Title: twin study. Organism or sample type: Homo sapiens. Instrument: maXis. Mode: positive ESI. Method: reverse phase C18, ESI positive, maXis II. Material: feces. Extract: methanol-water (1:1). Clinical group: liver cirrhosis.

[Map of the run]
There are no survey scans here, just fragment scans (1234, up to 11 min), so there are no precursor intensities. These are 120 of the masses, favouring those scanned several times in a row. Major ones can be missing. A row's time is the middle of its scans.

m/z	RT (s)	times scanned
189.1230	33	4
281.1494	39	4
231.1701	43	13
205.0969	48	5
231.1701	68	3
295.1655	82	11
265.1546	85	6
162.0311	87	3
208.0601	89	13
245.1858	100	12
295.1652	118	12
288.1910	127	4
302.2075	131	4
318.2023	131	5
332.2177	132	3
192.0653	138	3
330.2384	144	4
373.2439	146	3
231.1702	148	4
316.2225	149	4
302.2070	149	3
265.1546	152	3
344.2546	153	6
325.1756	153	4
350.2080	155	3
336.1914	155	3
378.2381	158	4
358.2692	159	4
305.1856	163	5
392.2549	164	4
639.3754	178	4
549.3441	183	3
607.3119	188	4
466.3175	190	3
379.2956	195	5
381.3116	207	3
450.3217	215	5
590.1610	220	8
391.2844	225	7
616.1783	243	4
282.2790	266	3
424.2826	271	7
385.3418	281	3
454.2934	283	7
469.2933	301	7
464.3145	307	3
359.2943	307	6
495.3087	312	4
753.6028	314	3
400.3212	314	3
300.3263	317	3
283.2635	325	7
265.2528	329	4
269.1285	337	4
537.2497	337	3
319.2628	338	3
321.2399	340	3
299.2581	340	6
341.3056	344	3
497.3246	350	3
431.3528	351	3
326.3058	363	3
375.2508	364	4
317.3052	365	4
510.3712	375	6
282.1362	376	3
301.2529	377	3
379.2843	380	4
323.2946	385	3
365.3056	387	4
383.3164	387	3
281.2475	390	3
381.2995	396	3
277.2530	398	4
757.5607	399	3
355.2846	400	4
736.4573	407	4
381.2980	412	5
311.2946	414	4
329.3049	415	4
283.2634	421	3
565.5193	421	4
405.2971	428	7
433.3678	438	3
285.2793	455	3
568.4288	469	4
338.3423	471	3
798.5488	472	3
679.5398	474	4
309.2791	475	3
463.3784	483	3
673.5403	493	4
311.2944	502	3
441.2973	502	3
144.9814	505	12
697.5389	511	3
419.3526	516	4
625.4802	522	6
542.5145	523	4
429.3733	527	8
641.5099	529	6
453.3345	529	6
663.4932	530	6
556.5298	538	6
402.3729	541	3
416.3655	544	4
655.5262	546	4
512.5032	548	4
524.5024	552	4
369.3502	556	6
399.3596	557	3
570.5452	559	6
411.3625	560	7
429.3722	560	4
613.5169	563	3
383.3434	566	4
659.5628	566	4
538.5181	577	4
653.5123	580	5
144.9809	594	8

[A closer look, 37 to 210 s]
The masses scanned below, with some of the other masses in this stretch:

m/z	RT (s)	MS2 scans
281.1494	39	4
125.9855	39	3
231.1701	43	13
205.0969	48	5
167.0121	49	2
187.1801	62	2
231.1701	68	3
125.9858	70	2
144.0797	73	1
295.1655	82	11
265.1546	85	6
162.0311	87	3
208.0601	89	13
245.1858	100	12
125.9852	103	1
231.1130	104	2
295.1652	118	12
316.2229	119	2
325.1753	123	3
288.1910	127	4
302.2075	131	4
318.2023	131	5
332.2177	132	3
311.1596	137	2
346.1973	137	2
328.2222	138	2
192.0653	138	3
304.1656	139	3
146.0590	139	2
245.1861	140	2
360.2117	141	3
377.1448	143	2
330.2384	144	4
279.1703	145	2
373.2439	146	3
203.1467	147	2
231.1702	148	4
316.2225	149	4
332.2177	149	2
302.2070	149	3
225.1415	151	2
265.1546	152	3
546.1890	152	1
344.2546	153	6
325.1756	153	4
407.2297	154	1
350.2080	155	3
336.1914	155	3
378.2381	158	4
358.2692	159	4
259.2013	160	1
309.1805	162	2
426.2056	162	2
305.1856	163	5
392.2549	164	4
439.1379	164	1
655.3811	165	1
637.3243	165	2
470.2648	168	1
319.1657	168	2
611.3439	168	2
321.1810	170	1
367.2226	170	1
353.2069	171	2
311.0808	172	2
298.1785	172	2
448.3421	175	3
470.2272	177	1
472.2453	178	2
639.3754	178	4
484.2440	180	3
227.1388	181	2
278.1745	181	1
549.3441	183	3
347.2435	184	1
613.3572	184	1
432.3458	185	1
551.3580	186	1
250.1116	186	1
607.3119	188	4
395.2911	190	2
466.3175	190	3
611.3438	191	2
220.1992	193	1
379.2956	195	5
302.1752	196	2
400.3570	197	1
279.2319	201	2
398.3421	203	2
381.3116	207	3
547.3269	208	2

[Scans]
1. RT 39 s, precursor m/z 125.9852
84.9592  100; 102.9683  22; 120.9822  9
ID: Reads as calcium adduct ion (CaC3H4NO2+).

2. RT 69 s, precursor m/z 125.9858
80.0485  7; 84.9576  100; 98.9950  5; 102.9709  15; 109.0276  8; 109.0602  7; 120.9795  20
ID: Reads as calcium adduct ion (CaC3H4NO2+).

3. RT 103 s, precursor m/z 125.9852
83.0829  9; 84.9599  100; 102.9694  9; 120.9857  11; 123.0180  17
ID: Likely inorganic or metal-containing ion.

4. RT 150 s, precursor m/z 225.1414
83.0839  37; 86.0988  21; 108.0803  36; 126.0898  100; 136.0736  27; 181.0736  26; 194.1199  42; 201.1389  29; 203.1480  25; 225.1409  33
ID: Fragments with one fitting formula: 108.0803 C7H10N+. No formula scored well. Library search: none.

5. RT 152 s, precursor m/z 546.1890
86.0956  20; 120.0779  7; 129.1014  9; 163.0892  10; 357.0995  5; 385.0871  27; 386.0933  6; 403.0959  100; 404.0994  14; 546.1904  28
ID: Fragments with one fitting formula: 129.1014 C6H13N2O+, 86.0956 C5H12N+. Possible markers: 86.0956 (leucine or isoleucine immonium). No formula scored well. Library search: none.

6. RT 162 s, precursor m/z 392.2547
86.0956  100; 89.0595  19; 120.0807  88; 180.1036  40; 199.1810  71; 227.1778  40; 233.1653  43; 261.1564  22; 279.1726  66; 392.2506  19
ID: Best ion formula, uncertain: C21H34N3O4+.

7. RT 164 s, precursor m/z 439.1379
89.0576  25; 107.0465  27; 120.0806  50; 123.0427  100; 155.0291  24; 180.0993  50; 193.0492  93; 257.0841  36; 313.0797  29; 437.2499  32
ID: Fragments with one fitting formula: 120.0806 C8H10N+. Possible markers: 120.0806 (phenylalanine immonium). No formula scored well. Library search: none.

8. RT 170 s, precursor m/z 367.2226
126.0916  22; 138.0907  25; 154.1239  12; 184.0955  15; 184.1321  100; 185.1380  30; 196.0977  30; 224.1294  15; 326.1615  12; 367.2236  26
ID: Best ion formula, uncertain: C19H31N2O5+.
Fragment ions:
- 126.0916: C7H12NO+
- 138.0907: C8H12NO+
- 184.0955: C9H14NO3+
- 184.1321: C10H18NO2+
- 196.0977: C13H12N2+•
- 367.2236: C19H31N2O5+ precursor

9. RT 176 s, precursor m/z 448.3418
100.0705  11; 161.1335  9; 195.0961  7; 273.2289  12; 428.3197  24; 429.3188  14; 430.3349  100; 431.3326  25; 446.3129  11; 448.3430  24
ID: Best ion formula, uncertain: C27H46NO4+.

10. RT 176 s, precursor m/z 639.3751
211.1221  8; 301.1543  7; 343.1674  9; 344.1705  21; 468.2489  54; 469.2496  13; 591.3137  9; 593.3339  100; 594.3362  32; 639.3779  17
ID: C35H51N4O7+; most likely C35H50N4O7 as [M+H]+. No structure assigned.

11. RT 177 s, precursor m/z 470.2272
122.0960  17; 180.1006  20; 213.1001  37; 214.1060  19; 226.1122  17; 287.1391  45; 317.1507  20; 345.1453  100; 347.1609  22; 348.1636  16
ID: Fragments with one fitting formula: 122.0960 C8H12N+. No formula scored well. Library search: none.

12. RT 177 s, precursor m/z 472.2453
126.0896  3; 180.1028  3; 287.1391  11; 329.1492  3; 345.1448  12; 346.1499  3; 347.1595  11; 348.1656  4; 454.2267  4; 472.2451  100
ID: No formula scored well. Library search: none.

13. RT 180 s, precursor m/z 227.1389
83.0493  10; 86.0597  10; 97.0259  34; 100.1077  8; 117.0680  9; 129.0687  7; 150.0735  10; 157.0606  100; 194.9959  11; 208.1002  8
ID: [M+H]+ of C11H18N2O3; best candidate, uncertain: pentobarbital, CCCC(C)C1(CC)C(=O)NC(=O)NC1=O. This scan alone may not settle the call.
Chance of each structure for C11H18N2O3 [M+H]+:
- pentobarbital, CCCC(C)C1(CC)C(=O)NC(=O)NC1=O: 54%
- 5-ethyl-5-pentan-3-yl-1,3-diazinane-2,4,6-trione, CCC(CC)C1(CC)C(=O)NC(=O)NC1=O: 5%
- Amobarbital, CCC1(CCC(C)C)C(=O)N=C(O)NC1=O: 5%
- 5-ethyl-1-pentan-2-yl-1,3-diazinane-2,4,6-trione, CCCC(C)N1C(=O)NC(=O)C(CC)C1=O: 4%
- none of these: 32%
Fragment ions:
- 83.0493: C5H7O+
- 86.0597: C4H8NO+
- 129.0687: C10H9+
- 157.0606: C6H9N2O3+ loss of C5H10

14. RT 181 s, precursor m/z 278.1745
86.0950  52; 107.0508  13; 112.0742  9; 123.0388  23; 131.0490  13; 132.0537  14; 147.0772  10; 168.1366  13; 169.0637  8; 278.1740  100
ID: C16H24NO3+; most likely C16H23NO3 as [M+H]+. No structure assigned.

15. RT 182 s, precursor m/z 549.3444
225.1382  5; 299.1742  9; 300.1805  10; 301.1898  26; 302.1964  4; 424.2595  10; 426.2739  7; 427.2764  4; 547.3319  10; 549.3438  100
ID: Best ion formula, uncertain: C32H45N4O4+.
Fragment ions:
- 225.1382: C15H17N2+
- 299.1742: C18H23N2O2+
- 301.1898: C18H25N2O2+
- 424.2595: C27H36O4+•
- 426.2739: C25H36N3O3+
- 549.3438: C32H45N4O4+ precursor

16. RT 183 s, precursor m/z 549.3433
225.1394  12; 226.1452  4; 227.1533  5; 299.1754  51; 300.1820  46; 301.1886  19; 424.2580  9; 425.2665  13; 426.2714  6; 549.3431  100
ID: C32H45N4O4+; most likely C32H44N4O4 as [M+H]+. No structure assigned. This scan alone may not settle the call.
Fragment ions:
- 227.1533: C15H19N2+
- 300.1820: C18H24N2O2+•
- 301.1886: C18H25N2O2+
- 424.2580: C25H34N3O3+
- 425.2665: C27H37O4+
- 549.3431: C32H45N4O4+ precursor

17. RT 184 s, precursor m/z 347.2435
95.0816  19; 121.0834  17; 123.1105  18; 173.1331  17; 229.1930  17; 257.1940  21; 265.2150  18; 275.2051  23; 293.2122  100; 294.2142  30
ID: The ion is C18H35O6+. This scan alone may not settle the call. Some main peaks are unassigned, so the spectrum may be mixed.

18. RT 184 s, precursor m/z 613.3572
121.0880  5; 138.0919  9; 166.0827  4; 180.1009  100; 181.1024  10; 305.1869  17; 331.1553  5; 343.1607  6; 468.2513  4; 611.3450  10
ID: Best ion formula, uncertain: C33H49N4O7+. This scan alone may not settle the call.
Fragment ions:
- 180.1009: C10H14NO2+
- 305.1869: C20H23N3+•
- 343.1607: C14H23N4O6+
- 468.2513: C31H34NO3+

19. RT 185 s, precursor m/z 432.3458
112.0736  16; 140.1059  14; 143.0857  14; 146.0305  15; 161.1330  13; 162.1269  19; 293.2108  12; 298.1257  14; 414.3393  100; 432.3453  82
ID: The ion is C27H46NO3+. This scan alone may not settle the call.

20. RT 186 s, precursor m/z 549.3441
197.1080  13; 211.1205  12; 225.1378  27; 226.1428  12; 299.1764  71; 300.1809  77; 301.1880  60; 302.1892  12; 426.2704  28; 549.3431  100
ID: The ion is C32H45N4O4+. This scan alone may not settle the call.

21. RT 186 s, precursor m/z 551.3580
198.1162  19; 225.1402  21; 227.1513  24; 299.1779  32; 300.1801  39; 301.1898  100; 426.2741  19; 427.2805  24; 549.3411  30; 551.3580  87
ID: No formula scored well. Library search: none.

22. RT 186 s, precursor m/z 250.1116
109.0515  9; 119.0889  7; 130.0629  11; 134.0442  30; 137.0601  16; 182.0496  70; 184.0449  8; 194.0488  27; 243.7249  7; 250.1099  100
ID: C11H16N5S+; most likely C11H15N5S as [M+H]+. No structure assigned. This scan alone may not settle the call.
Chance of each structure for C11H15N5S [M+H]+:
- N-(3-methylbut-2-enyl)-2-methylsulfanyl-7H-purin-6-amine, CSc1nc(NCC=C(C)C)c2[nH]cnc2n1: 19%
- N-(3-methylbut-3-enyl)-2-methylsulfanyl-7H-purin-6-amine, C=C(C)CCNc1nc(SC)nc2nc[nH]c12: 5%
- none of these: 76%
Fragment ions:
- 182.0496: C6H8N5S+ loss of C5H8
- 194.0488: C7H8N5S+ loss of C4H8
- 250.1099: C11H16N5S+ precursor

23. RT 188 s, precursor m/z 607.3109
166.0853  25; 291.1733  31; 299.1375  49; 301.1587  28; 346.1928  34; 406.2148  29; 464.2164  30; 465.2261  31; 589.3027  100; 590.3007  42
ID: Best ion formula, uncertain: C33H43N4O7+. This scan alone may not settle the call.
Fragment ions:
- 166.0853: C9H12NO2+
- 291.1733: C21H23O+
- 299.1375: C17H19N2O3+
- 464.2164: C26H30N3O5+
- 465.2261: C28H33O6+

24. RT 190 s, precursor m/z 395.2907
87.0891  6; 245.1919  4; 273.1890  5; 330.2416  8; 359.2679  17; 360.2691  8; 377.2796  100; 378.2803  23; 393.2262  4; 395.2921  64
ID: Losses from the precursor: H2O to 377.2796, 2 H2O to 359.2679. Ranked ion formulas (unconfirmed): C22H39N2O4+, score 0.83. If right, neutral C22H38N2O4, [M+H]+. Assuming C22H39N2O4+: fragment formulas: 377.2796 C22H37N2O3+, 359.2679 C22H35N2O2+, 330.2416 C21H32NO2+. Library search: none.

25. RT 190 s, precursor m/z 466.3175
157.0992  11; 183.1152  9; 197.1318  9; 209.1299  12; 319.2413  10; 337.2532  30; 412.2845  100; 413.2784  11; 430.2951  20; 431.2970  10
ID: The ion is C26H44NO6+.

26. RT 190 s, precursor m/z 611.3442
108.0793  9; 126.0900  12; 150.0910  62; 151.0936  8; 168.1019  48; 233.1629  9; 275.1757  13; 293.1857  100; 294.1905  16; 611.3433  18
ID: Best ion formula, uncertain: C33H47N4O7+. Class: Tetrapyrroles and derivatives.
Fragment ions:
- 108.0793: C7H10N+
- 126.0900: C7H12NO+
- 150.0910: C9H12NO+
- 168.1019: C9H14NO2+
- 233.1629: C14H21N2O+
- 293.1857: C16H25N2O3+
- 611.3433: C33H47N4O7+ precursor

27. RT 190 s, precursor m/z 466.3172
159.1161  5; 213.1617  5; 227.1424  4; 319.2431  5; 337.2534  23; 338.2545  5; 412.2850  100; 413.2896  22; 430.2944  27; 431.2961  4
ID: The ion is C26H44NO6+. This scan alone may not settle the call.

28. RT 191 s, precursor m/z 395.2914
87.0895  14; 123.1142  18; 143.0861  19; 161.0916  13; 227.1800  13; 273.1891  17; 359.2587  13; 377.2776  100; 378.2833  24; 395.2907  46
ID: Best ion formula, uncertain: C22H39N2O4+. This scan alone may not settle the call.

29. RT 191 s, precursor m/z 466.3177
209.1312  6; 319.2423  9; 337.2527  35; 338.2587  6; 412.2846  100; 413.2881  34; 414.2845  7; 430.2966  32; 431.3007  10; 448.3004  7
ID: The ion is C26H44NO6+.

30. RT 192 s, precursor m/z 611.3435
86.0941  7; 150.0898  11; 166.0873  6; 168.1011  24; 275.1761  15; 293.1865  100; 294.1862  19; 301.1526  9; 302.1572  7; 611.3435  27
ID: C33H47N4O7+; most likely C33H46N4O7 as [M+H]+. No structure assigned. This scan alone may not settle the call.
Fragment ions:
- 150.0898: C9H12NO+
- 168.1011: C9H14NO2+
- 293.1865: C19H23N3+•
- 301.1526: C17H21N2O3+
- 611.3435: C33H47N4O7+ precursor

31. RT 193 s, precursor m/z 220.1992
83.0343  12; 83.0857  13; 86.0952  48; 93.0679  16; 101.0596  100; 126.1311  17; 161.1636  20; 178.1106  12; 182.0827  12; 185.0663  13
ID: Fragments with one fitting formula: 161.1636 C8H21N2O+. No formula scored well. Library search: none.

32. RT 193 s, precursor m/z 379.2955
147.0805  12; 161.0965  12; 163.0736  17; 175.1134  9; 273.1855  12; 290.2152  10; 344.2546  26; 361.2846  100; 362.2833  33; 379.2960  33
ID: Best ion formula, uncertain: C22H39N2O3+. This scan alone may not settle the call.
Fragment ions:
- 147.0805: C10H11O+
- 361.2846: C22H37N2O2+ loss of H2O
- 379.2960: C22H39N2O3+ precursor

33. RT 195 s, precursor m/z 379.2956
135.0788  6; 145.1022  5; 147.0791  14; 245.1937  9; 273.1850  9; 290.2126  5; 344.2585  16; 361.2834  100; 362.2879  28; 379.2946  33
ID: Best ion formula, uncertain: C22H39N2O3+. This scan alone may not settle the call.
Fragment ions:
- 147.0791: C10H11O+
- 361.2834: C22H37N2O2+ loss of H2O
- 379.2946: C22H39N2O3+ precursor

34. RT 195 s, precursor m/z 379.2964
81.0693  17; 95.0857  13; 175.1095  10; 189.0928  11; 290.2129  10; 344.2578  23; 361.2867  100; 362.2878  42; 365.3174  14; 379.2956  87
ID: Best ion formula, uncertain: C22H39N2O3+. This scan alone may not settle the call.

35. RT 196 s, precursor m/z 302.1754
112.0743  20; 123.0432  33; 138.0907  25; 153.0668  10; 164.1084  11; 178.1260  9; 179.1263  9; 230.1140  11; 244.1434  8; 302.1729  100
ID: Best ion formula, uncertain: C18H24NO3+.

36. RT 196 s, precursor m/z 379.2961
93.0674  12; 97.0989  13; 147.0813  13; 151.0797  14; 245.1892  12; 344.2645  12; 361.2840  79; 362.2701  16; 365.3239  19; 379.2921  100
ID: Best ion formula, uncertain: C22H39N2O3+. This scan alone may not settle the call.
Fragment ions:
- 245.1892: C17H25O+
- 361.2840: C22H37N2O2+ loss of H2O
- 379.2921: C22H39N2O3+ precursor

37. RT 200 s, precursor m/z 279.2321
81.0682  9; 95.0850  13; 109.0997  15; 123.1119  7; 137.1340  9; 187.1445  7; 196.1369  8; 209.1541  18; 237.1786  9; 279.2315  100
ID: The ion is C18H31O2+.

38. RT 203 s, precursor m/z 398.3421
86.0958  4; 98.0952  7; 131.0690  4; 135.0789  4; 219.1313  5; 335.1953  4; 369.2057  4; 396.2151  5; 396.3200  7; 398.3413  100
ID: The ion is C27H44NO+. This scan alone may not settle the call.

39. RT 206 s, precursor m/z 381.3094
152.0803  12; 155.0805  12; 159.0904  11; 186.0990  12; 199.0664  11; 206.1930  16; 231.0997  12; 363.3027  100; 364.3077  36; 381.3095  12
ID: Best ion formula, uncertain: C22H41N2O3+. This scan alone may not settle the call.

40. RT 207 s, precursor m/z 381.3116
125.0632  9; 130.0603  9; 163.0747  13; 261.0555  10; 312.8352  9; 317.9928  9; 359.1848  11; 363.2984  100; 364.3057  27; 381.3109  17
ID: Best ion formula, uncertain: C22H41N2O3+.
Fragment ions:
- 163.0747: C10H11O2+
- 363.2984: C22H39N2O2+ loss of H2O
- 364.3057: C22H40N2O2+•
- 381.3109: C22H41N2O3+ precursor

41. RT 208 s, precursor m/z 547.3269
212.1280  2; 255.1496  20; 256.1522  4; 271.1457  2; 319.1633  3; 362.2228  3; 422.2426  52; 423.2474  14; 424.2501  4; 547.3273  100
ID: C32H43N4O4+; most likely C32H42N4O4 as [M+H]+. No structure assigned. Class: Tetrapyrroles and derivatives.
Fragment ions:
- 212.1280: C11H18NO3+
- 319.1633: C17H23N2O4+
- 422.2426: C25H32N3O3+

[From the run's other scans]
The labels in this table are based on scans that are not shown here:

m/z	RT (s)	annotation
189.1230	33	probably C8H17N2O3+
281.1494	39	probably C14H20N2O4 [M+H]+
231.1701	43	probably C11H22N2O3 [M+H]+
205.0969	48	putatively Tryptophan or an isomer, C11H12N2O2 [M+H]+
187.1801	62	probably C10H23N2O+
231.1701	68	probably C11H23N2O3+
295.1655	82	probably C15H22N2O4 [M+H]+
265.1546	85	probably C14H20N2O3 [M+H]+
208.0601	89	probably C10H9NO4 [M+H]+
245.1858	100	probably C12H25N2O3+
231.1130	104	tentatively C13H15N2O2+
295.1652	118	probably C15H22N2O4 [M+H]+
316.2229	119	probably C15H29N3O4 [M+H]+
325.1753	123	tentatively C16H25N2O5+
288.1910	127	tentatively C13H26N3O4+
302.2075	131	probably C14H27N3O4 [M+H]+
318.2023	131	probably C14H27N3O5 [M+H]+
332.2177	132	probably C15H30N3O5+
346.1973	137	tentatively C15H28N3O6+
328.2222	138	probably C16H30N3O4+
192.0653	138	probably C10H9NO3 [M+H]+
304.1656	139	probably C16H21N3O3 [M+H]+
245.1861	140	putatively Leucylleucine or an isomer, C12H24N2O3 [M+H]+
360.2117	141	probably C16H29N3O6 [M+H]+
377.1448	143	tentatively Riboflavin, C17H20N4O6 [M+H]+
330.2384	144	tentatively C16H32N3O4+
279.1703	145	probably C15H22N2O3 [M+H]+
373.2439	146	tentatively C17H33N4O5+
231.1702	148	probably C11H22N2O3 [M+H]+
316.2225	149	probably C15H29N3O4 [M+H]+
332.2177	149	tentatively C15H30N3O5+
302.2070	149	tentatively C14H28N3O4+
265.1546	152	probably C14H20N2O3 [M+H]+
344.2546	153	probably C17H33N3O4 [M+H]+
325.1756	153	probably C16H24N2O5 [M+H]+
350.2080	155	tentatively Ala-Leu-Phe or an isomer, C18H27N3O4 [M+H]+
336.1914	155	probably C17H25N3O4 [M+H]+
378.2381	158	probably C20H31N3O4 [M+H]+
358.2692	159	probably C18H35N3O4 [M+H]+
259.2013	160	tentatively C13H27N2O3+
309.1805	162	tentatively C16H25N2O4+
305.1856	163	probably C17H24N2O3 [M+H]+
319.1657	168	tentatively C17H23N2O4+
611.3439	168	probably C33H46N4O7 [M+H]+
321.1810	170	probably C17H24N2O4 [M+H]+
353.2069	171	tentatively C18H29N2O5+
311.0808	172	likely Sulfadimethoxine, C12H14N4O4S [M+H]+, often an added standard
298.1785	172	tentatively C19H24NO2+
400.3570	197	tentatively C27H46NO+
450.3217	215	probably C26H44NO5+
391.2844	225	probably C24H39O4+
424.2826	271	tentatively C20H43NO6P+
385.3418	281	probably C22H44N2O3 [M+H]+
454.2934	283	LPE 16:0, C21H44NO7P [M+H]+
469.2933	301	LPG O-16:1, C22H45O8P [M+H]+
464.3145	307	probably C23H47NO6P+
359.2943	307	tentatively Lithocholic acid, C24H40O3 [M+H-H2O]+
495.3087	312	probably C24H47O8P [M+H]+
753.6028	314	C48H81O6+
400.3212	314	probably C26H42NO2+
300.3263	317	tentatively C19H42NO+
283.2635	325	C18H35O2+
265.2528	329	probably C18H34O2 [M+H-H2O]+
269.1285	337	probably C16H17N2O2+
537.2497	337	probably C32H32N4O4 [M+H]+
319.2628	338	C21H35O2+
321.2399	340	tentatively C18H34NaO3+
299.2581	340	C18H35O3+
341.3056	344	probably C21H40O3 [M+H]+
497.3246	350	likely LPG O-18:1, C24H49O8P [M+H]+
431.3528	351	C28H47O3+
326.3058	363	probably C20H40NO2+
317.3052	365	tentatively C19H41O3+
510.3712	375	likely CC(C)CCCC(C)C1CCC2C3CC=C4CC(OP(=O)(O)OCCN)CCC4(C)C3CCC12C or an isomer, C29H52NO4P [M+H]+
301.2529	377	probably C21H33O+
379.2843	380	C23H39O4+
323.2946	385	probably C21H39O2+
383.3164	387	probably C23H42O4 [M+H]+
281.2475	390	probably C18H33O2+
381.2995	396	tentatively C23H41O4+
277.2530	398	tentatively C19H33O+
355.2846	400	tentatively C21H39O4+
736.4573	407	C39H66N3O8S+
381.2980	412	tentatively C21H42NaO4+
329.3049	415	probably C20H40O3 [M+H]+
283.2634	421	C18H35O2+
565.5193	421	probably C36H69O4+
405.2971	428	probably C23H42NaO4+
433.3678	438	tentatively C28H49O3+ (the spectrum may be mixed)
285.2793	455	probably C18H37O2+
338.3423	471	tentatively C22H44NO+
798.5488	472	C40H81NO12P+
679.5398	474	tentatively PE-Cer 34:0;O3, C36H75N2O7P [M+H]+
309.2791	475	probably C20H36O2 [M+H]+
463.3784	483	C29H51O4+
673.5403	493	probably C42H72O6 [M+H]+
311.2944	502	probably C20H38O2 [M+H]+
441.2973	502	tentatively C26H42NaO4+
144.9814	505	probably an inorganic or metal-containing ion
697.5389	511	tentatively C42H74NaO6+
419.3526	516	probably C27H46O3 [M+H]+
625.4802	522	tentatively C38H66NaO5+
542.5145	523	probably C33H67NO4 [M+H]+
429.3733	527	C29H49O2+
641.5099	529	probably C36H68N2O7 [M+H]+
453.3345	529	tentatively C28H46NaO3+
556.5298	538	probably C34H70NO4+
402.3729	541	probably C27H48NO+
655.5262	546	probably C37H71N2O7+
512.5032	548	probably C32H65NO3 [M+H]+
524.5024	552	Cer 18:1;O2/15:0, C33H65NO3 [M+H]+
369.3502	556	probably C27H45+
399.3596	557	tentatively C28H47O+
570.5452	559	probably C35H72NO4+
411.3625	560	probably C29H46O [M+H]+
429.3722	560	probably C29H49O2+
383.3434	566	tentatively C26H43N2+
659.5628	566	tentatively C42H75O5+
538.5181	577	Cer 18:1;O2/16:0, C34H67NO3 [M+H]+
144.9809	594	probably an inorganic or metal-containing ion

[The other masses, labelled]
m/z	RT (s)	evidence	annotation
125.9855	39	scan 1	probably a calcium adduct ion
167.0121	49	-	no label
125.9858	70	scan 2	probably a calcium adduct ion
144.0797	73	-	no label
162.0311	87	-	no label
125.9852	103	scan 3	probably an inorganic or metal-containing ion
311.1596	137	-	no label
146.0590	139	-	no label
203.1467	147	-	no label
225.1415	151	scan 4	no label
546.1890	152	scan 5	no label
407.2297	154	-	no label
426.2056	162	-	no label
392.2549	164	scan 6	tentatively C21H34N3O4+
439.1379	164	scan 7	no label
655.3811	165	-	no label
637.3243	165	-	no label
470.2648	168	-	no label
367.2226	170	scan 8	tentatively C19H31N2O5+
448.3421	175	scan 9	tentatively C27H46NO4+
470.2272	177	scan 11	no label
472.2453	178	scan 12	no label
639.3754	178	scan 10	probably C35H50N4O7 [M+H]+
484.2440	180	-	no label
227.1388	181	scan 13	tentatively pentobarbital, C11H18N2O3 [M+H]+
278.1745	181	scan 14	probably C16H23NO3 [M+H]+
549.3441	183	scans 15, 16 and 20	probably C32H44N4O4 [M+H]+
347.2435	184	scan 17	probably C18H35O6+ (the spectrum may be mixed)
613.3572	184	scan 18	tentatively C33H49N4O7+
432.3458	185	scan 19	probably C27H46NO3+
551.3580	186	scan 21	no label
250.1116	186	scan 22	probably C11H15N5S [M+H]+
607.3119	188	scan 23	tentatively C33H43N4O7+
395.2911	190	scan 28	tentatively C22H39N2O4+
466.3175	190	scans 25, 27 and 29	probably C26H44NO6+
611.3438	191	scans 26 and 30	probably C33H46N4O7 [M+H]+
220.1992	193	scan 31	no label
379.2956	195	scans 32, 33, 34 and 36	tentatively C22H39N2O3+
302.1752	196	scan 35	tentatively C18H24NO3+
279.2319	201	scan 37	probably C18H31O2+
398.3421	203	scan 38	probably C27H44NO+
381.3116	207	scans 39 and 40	tentatively C22H41N2O3+
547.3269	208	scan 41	probably C32H42N4O4 [M+H]+
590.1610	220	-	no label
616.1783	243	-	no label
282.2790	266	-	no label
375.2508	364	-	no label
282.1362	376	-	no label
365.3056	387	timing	probably [M+H-H2O]+ of the molecule that gives 383.3164 (C23H42O4)
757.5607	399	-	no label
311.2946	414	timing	probably [M+H-H2O]+ of the molecule that gives 329.3049 (C20H40O3)
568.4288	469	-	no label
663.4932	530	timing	probably [M+Na]+ of the molecule that gives 641.5099 (C36H68N2O7)
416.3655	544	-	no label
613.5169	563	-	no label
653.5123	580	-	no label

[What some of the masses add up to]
- At 387 s, 2 masses probably come from one molecule, C23H42O4: 383.3164 [M+H]+ and 365.3056 [M+H-H2O]+.
- At 415 s, 2 masses probably come from one molecule, C20H40O3: 329.3049 [M+H]+ and 311.2946 [M+H-H2O]+.
- At 529 s, 2 masses probably come from one molecule, C36H68N2O7: 641.5099 [M+H]+ and 663.4932 [M+Na]+.